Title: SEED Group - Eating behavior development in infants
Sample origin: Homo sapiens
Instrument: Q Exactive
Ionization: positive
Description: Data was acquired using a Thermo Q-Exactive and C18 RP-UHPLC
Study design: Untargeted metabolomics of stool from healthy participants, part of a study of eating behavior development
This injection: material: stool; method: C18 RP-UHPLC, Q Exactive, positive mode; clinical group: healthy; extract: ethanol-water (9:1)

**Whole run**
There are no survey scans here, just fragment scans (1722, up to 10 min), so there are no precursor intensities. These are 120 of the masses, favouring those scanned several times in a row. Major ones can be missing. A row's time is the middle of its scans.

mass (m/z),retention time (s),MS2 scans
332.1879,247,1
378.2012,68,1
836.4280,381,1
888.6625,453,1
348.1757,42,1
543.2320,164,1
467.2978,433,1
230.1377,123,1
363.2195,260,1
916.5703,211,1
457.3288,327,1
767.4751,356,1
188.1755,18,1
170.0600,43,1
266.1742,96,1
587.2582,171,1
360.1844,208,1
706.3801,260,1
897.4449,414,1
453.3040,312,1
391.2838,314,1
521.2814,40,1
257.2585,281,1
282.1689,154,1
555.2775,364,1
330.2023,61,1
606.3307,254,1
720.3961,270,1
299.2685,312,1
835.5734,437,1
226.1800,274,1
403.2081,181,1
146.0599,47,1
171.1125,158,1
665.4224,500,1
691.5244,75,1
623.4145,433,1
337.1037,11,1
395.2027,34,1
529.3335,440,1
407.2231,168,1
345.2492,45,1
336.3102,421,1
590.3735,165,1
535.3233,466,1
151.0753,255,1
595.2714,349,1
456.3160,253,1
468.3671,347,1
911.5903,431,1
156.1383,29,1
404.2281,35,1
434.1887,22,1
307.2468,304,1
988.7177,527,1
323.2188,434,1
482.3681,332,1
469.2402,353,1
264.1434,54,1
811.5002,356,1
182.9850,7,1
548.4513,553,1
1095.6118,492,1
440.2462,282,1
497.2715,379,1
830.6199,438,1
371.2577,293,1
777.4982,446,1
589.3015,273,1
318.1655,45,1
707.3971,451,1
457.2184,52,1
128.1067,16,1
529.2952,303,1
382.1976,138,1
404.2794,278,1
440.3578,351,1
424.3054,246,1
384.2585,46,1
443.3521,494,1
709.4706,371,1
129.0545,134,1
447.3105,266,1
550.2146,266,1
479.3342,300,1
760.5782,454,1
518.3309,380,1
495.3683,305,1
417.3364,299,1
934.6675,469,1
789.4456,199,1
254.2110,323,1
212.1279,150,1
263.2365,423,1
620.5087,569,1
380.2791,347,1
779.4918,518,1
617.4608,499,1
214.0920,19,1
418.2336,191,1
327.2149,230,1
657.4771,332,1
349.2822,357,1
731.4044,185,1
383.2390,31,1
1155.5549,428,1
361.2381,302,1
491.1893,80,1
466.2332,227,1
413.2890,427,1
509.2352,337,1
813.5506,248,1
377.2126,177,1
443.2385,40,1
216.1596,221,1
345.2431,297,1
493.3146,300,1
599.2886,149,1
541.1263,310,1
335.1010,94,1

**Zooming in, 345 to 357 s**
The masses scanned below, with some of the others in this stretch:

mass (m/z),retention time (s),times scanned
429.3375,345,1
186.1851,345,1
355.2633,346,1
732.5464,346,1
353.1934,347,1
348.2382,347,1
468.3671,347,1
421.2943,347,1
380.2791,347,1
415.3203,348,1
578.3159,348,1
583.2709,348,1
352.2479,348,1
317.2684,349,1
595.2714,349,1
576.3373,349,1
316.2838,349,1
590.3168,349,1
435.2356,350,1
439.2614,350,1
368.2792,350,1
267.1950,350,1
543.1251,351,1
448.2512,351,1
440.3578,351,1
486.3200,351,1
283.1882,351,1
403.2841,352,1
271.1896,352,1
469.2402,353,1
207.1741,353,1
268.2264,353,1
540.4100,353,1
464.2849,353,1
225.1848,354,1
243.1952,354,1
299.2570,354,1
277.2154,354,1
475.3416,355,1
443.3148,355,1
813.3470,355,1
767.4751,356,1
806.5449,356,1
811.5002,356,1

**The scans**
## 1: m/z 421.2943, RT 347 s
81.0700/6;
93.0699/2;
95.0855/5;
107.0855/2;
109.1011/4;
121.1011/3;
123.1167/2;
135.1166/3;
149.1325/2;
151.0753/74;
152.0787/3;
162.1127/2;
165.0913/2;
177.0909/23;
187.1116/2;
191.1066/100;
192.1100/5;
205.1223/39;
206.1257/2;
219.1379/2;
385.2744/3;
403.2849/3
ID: Ion formula C25H41O5+; adduct and structure open. Confidence 0.92.
Peak assignments: 81.0700 C6H9+ | 95.0855 C7H11+ | 151.0753 C9H11O2+ | 177.0909 C11H13O2+ | 191.1066 C12H15O2+ | 205.1223 C13H17O2+

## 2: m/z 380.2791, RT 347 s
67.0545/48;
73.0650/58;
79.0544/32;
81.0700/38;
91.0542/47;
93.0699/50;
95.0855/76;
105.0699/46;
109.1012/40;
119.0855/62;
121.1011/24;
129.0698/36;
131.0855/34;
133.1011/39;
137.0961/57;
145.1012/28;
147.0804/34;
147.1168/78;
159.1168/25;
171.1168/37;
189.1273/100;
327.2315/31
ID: Ion formula C22H38NO4+; adduct and structure open. Confidence 1.00.
Peak assignments: 67.0545 C5H7+ | 73.0650 C4H9O+ | 79.0544 C6H7+ | 81.0700 C6H9+ | 91.0542 C7H7+ | 93.0699 C7H9+ | 95.0855 C7H11+ | 105.0699 C8H9+ | 109.1012 C8H13+ | 119.0855 C9H11+ | 121.1011 C9H13+ | 129.0698 C10H9+ | 131.0855 C10H11+ | 137.0961 C9H13O+ | 145.1012 C11H13+ | 147.0804 C10H11O+ | 147.1168 C11H15+ | 159.1168 C12H15+ | 171.1168 C13H15+ | 189.1273 C13H17O+ | 327.2315 C22H31O2+ (2 H2O + NH3 lost)

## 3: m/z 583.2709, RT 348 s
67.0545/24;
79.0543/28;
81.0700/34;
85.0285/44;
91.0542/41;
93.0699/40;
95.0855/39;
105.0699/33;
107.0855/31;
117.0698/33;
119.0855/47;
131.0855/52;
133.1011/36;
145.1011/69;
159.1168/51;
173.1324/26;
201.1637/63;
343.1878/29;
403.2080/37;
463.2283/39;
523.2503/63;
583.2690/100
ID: C27H44NaO12+; most likely C27H44O12 as [M+Na]+. No structure assigned. Another ion of the same compound would help confirm this. Confidence 0.84.
Peak assignments: 67.0545 C5H7+ | 79.0543 C6H7+ | 81.0700 C6H9+ | 85.0285 C4H5O2+ | 91.0542 C7H7+ | 93.0699 C7H9+ | 95.0855 C7H11+ | 105.0699 C8H9+ | 107.0855 C8H11+ | 117.0698 C9H9+ | 119.0855 C9H11+ | 131.0855 C10H11+ | 145.1011 C11H13+ | 159.1168 C12H15+ | 173.1324 C13H17+ | 201.1637 C15H21+ | 343.1878 C19H28NaO4+ | 403.2080 C21H32NaO6+ | 463.2283 C23H36NaO8+ | 523.2503 C25H40NaO10+ (C2H4O2 lost) | 583.2690 C27H44NaO12+ precursor

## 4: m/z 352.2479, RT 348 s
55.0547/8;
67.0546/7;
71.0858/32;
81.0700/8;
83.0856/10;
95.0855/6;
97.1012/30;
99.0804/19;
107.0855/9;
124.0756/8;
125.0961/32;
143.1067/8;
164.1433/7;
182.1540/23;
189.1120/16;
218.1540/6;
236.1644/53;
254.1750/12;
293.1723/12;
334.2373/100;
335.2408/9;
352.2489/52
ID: Ion formula C20H34NO4+; adduct and structure open. Confidence 0.99. Class: Fatty Acyls.
Peak assignments: 55.0547 C4H7+ | 67.0546 C5H7+ | 71.0858 C5H11+ | 81.0700 C6H9+ | 83.0856 C6H11+ | 95.0855 C7H11+ | 97.1012 C7H13+ | 99.0804 C6H11O+ | 107.0855 C8H11+ | 124.0756 C7H10NO+ | 125.0961 C8H13O+ | 143.1067 C8H15O2+ | 164.1433 C11H18N+ | 182.1540 C11H20NO+ | 189.1120 C9H17O4+ | 218.1540 C14H20NO+ | 236.1644 C14H22NO2+ | 254.1750 C14H24NO3+ (C6H10O lost) | 334.2373 C20H32NO3+ (H2O lost) | 352.2489 C20H34NO4+ precursor

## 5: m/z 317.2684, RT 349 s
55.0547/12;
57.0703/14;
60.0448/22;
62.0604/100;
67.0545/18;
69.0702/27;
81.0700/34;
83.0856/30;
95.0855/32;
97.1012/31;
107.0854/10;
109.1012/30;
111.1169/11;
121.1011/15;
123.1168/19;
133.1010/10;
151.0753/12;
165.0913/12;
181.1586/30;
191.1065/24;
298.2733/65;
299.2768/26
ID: C18H37O4+; most likely C18H36O4 as [M+H]+. No structure assigned. Confidence 0.99.
Possible structures for C18H36O4 [M+H]+ (probability): 0.08 9,10-Dihydroxystearic acid, CCCCCCCCC(O)C(O)CCCCCCCC(=O)O | 0.06 10,12-dihydroxyoctadecanoic acid, CCCCCCC(O)CC(O)CCCCCCCCC(=O)O | 0.06 9,18-dihydroxyoctadecanoic acid, O=C(O)CCCCCCCC(O)CCCCCCCCCO | 0.05 9,12-dihydroxy stearic acid, CCCCCCC(O)CCC(O)CCCCCCCC(=O)O | 0.75 not listed
Peak assignments: 55.0547 C4H7+ | 57.0703 C4H9+ | 67.0545 C5H7+ | 69.0702 C5H9+ | 81.0700 C6H9+ | 83.0856 C6H11+ | 95.0855 C7H11+ | 97.1012 C7H13+ | 107.0854 C8H11+ | 109.1012 C8H13+ | 111.1169 C8H15+ | 121.1011 C9H13+ | 123.1168 C9H15+

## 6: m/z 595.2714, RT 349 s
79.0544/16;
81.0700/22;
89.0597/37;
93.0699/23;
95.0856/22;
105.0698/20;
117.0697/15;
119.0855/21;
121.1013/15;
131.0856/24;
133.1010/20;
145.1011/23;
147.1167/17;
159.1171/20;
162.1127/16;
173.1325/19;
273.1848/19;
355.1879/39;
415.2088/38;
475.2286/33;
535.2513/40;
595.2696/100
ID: Losses from the precursor: C2H4O2 to 535.2513, C6H12O6 to 415.2088. Low-mass fragments fit 173.1325 C13H17+, 162.1127 C7H16NO3+, 159.1171 C12H15+, 147.1167 C11H15+, 145.1011 C11H13+, 131.0856 C10H11+, 121.1013 C9H13+, 119.0855 C9H11+, 117.0697 C9H9+, 105.0698 C8H9+, 95.0856 C7H11+, 93.0699 C7H9+, 89.0597 C4H9O2+, 81.0700 C6H9+, 79.0544 C6H7+. Tentative formulas, best first: C25H43N2O14+ 0.18.

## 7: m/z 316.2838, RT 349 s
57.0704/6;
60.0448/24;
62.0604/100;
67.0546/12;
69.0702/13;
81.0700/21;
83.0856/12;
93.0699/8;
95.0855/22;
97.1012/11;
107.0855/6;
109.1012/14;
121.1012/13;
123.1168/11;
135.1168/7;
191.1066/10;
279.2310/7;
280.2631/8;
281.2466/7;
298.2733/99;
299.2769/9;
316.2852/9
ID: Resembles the [M+H]+ spectrum of 3-hydroxyhexadecanoyl glycine (CCCCCCCCCCCCCC(O)CC(=O)NCC(=O)O, m/z 330.2639); the precursor differs by +H2 -O. Likely C18H37NO3, observed as [M+H]+. The scaffold is a hypothesis.
Peak assignments: 57.0704 C4H9+ | 62.0604 C2H8NO+ | 67.0546 C5H7+ | 69.0702 C5H9+ | 81.0700 C6H9+ | 83.0856 C6H11+ | 93.0699 C7H9+ | 95.0855 C7H11+ | 97.1012 C7H13+ | 107.0855 C8H11+ | 109.1012 C8H13+ | 121.1012 C9H13+ | 123.1168 C9H15+ | 135.1168 C10H15+ | 298.2733 C18H36NO2+ (H2O lost) | 316.2852 C18H38NO3+ precursor

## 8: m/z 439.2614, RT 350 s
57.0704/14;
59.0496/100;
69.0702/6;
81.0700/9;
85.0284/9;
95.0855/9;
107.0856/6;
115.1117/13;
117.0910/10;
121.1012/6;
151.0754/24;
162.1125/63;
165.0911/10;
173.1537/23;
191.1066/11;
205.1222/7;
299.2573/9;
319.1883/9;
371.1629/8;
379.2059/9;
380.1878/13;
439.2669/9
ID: Losses from the precursor: C3H9N to 380.1878. Tentative formulas, best first: C23H39N2O4S+ 0.60. Under C23H39N2O4S+: fragment formulas: 380.1878 C20H30NO4S+, 379.2059 C20H31N2O3S+, 299.2573 C18H35O3+, 205.1222 C13H17O2+, 191.1066 C12H15O2+, 173.1537 C10H21O2+, 165.0911 C10H13O2+, 162.1125 C7H16NO3+, 151.0754 C9H11O2+, 121.1012 C9H13+, 117.0910 C6H13O2+, 115.1117 C7H15O+, 107.0856 C8H11+, 95.0855 C7H11+, 85.0284 C4H5O2+, 81.0700 C6H9+, 69.0702 C5H9+, 59.0496 C3H7O+, 57.0704 C4H9+.

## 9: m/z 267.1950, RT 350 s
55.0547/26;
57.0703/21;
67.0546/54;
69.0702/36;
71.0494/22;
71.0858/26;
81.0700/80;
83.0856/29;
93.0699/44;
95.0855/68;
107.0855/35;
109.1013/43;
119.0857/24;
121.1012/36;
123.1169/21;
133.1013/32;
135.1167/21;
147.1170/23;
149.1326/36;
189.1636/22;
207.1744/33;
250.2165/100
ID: Losses from the precursor: C2H4O2 to 207.1744. Low-mass fragments fit 149.1326 C11H17+, 147.1170 C11H15+, 135.1167 C10H15+, 123.1169 C9H15+, 121.1012 C9H13+, 119.0857 C9H11+, 109.1013 C8H13+, 107.0855 C8H11+, 95.0855 C7H11+, 93.0699 C7H9+, 83.0856 C6H11+, 81.0700 C6H9+, 71.0858 C5H11+, 71.0494 C4H7O+, 69.0702 C5H9+, 67.0546 C5H7+, 57.0703 C4H9+, 55.0547 C4H7+.

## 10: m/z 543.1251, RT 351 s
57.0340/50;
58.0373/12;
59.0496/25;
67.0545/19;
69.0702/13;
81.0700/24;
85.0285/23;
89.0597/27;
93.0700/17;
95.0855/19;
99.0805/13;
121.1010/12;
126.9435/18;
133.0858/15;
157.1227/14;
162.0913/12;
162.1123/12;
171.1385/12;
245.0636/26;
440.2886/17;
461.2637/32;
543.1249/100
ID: Low-mass fragments fit 171.1385 C10H19O2+, 162.1123 C7H16NO3+, 157.1227 C9H17O2+, 121.1010 C9H13+, 99.0805 C6H11O+, 95.0855 C7H11+, 93.0700 C7H9+, 89.0597 C4H9O2+, 85.0285 C4H5O2+, 81.0700 C6H9+, 69.0702 C5H9+, 67.0545 C5H7+, 59.0496 C3H7O+, 57.0340 C3H5O+.

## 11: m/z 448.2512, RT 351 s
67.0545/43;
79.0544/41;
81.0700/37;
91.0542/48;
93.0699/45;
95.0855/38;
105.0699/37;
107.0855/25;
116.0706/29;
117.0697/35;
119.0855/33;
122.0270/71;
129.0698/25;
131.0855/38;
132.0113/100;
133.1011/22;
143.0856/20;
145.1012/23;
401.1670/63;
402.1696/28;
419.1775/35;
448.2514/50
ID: Low-mass fragments fit 145.1012 C11H13+, 143.0856 C11H11+, 131.0855 C10H11+, 129.0698 C10H9+, 119.0855 C9H11+, 117.0697 C9H9+, 116.0706 C5H10NO2+, 107.0855 C8H11+, 105.0699 C8H9+, 95.0855 C7H11+, 93.0699 C7H9+, 91.0542 C7H7+, 81.0700 C6H9+, 79.0544 C6H7+, 67.0545 C5H7+.

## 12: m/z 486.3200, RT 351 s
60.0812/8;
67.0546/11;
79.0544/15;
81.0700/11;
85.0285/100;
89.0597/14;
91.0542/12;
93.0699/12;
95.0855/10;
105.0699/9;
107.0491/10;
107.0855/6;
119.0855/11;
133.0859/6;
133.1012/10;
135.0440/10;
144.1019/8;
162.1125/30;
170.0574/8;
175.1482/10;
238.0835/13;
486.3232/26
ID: C29H44NO5+; most likely C29H43NO5 as [M+H]+. No structure assigned. Confidence 0.85.
Peak assignments: 60.0812 C3H10N+ | 67.0546 C5H7+ | 79.0544 C6H7+ | 81.0700 C6H9+ | 85.0285 C4H5O2+ | 91.0542 C7H7+ | 93.0699 C7H9+ | 95.0855 C7H11+ | 105.0699 C8H9+ | 107.0491 C7H7O+ | 107.0855 C8H11+ | 119.0855 C9H11+ | 135.0440 C8H7O2+ | 144.1019 C7H14NO2+ | 162.1125 C7H16NO3+ | 175.1482 C13H19+ | 238.0835 C12H14O5+• | 486.3232 C29H44NO5+ precursor

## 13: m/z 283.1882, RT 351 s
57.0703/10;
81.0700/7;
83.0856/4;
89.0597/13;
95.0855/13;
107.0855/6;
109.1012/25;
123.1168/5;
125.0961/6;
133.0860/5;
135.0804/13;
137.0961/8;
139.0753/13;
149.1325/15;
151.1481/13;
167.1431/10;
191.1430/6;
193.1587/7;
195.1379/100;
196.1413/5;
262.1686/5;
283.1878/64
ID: Low-mass fragments fit 89.0597 C4H9O2+, 81.0700 C6H9+, 57.0703 C4H9+.

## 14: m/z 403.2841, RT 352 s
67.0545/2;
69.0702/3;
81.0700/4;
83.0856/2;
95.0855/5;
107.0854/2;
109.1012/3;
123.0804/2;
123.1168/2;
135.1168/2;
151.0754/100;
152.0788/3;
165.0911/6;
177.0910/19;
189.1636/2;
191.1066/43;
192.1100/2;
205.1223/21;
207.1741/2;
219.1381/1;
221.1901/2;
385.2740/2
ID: Ion formula C25H39O4+; adduct and structure open. Confidence 0.99.
Peak assignments: 95.0855 C7H11+ | 151.0754 C9H11O2+ | 165.0911 C10H13O2+ | 177.0910 C11H13O2+ | 191.1066 C12H15O2+ | 205.1223 C13H17O2+

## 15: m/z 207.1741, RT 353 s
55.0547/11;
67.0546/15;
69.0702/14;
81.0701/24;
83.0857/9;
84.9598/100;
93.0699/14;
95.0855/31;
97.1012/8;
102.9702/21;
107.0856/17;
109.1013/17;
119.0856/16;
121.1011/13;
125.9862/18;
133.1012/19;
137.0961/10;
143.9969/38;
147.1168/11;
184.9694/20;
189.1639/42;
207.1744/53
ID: Ion formula C14H23O+; adduct and structure open. Confidence 0.92.
Peak assignments: 55.0547 C4H7+ | 67.0546 C5H7+ | 69.0702 C5H9+ | 81.0701 C6H9+ | 83.0857 C6H11+ | 93.0699 C7H9+ | 95.0855 C7H11+ | 97.1012 C7H13+ | 107.0856 C8H11+ | 109.1013 C8H13+ (C6H10O lost) | 119.0856 C9H11+ (C5H12O lost) | 121.1011 C9H13+ (C5H10O lost) | 137.0961 C9H13O+ (C5H10 lost) | 147.1168 C11H15+ (C3H8O lost) | 189.1639 C14H21+ (H2O lost) | 207.1744 C14H23O+ precursor

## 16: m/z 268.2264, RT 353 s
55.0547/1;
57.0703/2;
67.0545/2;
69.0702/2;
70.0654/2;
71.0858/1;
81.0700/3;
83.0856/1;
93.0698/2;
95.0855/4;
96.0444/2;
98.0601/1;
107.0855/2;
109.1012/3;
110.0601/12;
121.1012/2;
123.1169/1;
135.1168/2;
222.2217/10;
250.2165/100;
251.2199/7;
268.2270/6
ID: Ion formula C16H30NO2+; adduct and structure open. Confidence 1.00.
Peak assignments: 110.0601 C6H8NO+ | 222.2217 C15H28N+ (CH2O2 lost) | 250.2165 C16H28NO+ (H2O lost) | 268.2270 C16H30NO2+ precursor

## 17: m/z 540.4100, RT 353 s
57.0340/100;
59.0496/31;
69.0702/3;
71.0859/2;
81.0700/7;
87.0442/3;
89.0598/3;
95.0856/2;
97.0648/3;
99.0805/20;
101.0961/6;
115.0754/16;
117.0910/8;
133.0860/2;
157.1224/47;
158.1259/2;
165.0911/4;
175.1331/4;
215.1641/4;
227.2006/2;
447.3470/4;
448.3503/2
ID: C27H58NO9+; most likely C27H54O9 as [M+NH4]+. No structure assigned. Confidence 0.88. Class: Organooxygen compounds.
Possible structures for C27H54O9 [M+NH4]+ (probability): 0.19 C=CCOCC(C)OCC(C)OCC(C)OCC(C)OCC(C)OCC(C)OCC(C)OCC(C)O (in silico) | 0.03 C=CCOC(C)COC(C)COC(C)COC(C)COC(C)COC(C)COC(C)COC(C)CO (in silico) | 0.78 not listed
Peak assignments: 57.0340 C3H5O+ | 59.0496 C3H7O+ | 81.0700 C6H9+ | 99.0805 C6H11O+ | 101.0961 C6H13O+ | 115.0754 C6H11O2+ | 117.0910 C6H13O2+ | 157.1224 C9H17O2+

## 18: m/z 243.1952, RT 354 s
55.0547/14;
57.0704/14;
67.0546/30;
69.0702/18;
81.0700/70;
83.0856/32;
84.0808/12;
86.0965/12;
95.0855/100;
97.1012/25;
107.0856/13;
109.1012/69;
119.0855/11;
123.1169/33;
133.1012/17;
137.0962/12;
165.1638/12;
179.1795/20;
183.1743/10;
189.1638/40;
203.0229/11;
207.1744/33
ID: Losses from the precursor: 2 H2O to 207.1744, 3 H2O to 189.1638, C2H4O2 to 183.1743, CH2O2 + H2O to 179.1795. Low-mass fragments fit 165.1638 C12H21+, 123.1169 C9H15+, 109.1012 C8H13+, 97.1012 C7H13+, 95.0855 C7H11+, 83.0856 C6H11+, 81.0700 C6H9+, 69.0702 C5H9+, 67.0546 C5H7+, 57.0704 C4H9+, 55.0547 C4H7+.

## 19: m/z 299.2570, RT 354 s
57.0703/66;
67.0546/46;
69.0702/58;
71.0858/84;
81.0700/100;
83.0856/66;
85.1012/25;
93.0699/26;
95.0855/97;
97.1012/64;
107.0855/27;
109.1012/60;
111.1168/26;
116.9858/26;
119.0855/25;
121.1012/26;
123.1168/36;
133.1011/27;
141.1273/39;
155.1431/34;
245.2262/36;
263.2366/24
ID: C18H35O3+; most likely C18H34O3 as [M+H]+. No structure assigned. Confidence 0.83.
Peak assignments: 57.0703 C4H9+ | 67.0546 C5H7+ | 69.0702 C5H9+ | 71.0858 C5H11+ | 81.0700 C6H9+ | 83.0856 C6H11+ | 85.1012 C6H13+ | 93.0699 C7H9+ | 95.0855 C7H11+ | 97.1012 C7H13+ | 107.0855 C8H11+ | 109.1012 C8H13+ | 111.1168 C8H15+ | 119.0855 C9H11+ | 121.1012 C9H13+ | 123.1168 C9H15+ | 141.1273 C9H17O+ | 155.1431 C10H19O+ | 245.2262 C18H29+ (3 H2O lost) | 263.2366 C18H31O+ (2 H2O lost)

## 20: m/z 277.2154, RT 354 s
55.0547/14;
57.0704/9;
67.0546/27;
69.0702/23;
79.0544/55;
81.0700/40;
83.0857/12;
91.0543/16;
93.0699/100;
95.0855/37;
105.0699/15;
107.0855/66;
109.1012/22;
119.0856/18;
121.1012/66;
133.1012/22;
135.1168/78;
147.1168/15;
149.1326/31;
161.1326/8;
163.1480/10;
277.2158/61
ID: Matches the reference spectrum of FA 18:3;O: C18H30O3, ion [M+H-H2O]+.
Peak assignments: 55.0547 C4H7+ | 57.0704 C4H9+ | 67.0546 C5H7+ | 69.0702 C5H9+ | 79.0544 C6H7+ | 81.0700 C6H9+ | 83.0857 C6H11+ | 91.0543 C7H7+ | 93.0699 C7H9+ | 95.0855 C7H11+ | 105.0699 C8H9+ | 107.0855 C8H11+ | 109.1012 C8H13+ | 119.0856 C9H11+ | 121.1012 C9H13+ | 135.1168 C10H15+ | 147.1168 C11H15+ | 149.1326 C11H17+ | 161.1326 C12H17+ | 163.1480 C12H19+ | 277.2158 C18H29O2+ precursor

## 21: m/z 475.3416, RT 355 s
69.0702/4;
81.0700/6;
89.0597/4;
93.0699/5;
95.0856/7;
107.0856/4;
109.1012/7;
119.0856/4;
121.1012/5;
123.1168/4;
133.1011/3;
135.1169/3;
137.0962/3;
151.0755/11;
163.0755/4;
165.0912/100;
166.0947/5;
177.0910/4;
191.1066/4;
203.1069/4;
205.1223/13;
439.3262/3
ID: Ion formula C29H47O5+; adduct and structure open. Confidence 0.99.
Peak assignments: 81.0700 C6H9+ | 93.0699 C7H9+ | 95.0856 C7H11+ | 107.0856 C8H11+ | 109.1012 C8H13+ | 121.1012 C9H13+ | 151.0755 C9H11O2+ | 163.0755 C10H11O2+ | 165.0912 C10H13O2+ | 191.1066 C12H15O2+ | 205.1223 C13H17O2+

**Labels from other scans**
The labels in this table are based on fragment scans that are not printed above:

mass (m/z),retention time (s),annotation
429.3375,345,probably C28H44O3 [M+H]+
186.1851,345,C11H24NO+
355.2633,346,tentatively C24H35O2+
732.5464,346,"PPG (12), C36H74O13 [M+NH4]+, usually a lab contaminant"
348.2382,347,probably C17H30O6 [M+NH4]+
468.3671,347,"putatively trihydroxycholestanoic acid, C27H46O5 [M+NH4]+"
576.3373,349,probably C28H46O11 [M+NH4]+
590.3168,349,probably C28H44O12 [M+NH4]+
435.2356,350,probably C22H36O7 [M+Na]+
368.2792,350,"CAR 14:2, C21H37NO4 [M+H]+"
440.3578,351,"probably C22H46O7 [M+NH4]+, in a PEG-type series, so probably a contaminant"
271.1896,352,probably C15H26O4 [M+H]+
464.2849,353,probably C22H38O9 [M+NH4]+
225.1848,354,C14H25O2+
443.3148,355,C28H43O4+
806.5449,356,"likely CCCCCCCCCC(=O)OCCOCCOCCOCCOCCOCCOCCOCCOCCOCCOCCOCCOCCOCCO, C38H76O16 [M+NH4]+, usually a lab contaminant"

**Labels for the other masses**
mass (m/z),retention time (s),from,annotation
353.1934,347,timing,probably [M+Na]+ of the molecule that gives 348.2382 (C17H30O6)
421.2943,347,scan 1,C25H41O5+
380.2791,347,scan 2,C22H38NO4+
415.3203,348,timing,probably [M+H-2H2O]+ of the molecule that gives 468.3671 (putatively trihydroxycholestanoic acid)
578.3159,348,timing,probably [M+NH4]+ of the molecule that gives 583.2709 (C27H44O12)
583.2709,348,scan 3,probably C27H44O12 [M+Na]+
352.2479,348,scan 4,C20H34NO4+
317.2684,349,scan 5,probably C18H36O4 [M+H]+
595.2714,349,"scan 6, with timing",probably [M+Na]+ of the molecule that gives 590.3168 (C28H44O12)
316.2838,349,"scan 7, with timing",probably [M+NH4]+ of the molecule that gives 299.2570 (C18H34O3)
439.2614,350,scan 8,unassigned
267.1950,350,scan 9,unassigned
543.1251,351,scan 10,unassigned
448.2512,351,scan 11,unassigned
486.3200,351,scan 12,probably C29H43NO5 [M+H]+
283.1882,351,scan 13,unassigned
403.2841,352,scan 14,C25H39O4+
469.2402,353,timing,probably [M+Na]+ of the molecule that gives 464.2849 (C22H38O9)
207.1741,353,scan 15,C14H23O+
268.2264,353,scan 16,C16H30NO2+
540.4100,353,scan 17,probably C27H54O9 [M+NH4]+
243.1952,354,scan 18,unassigned
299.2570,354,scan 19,probably C18H34O3 [M+H]+
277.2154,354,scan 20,"putatively FA 18:3;O, C18H30O3 [M+H-H2O]+"
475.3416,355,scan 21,C29H47O5+
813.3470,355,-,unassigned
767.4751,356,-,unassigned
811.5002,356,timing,"probably [M+Na]+ of the molecule that gives 806.5449 (C38H76O16), usually a lab contaminant"

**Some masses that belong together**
- At 347 s, 2 masses probably come from one molecule, C17H30O6: 348.2382 [M+NH4]+ and 353.1934 [M+Na]+.
- At 347 s, 2 masses probably come from one molecule, putatively trihydroxycholestanoic acid (C27H46O5): 468.3671 [M+NH4]+ and 415.3203 [M+H-2H2O]+.
- At 348 s, 2 masses probably come from one molecule, C27H44O12: 583.2709 [M+Na]+ and 578.3159 [M+NH4]+.
- At 349 s, 2 masses probably come from one molecule, C28H44O12: 590.3168 [M+NH4]+ and 595.2714 [M+Na]+.
- At 353 s, 2 masses probably come from one molecule, C22H38O9: 464.2849 [M+NH4]+ and 469.2402 [M+Na]+.
- At 354 s, 2 masses probably come from one molecule, C18H34O3: 299.2570 [M+H]+ and 316.2838 [M+NH4]+.
- At 356 s, 2 masses probably come from one molecule, likely CCCCCCCCCC(=O)OCCOCCOCCOCCOCCOCCOCCOCCOCCOCCOCCOCCOCCOCCO (C38H76O16), usually a lab contaminant: 806.5449 [M+NH4]+ and 811.5002 [M+Na]+.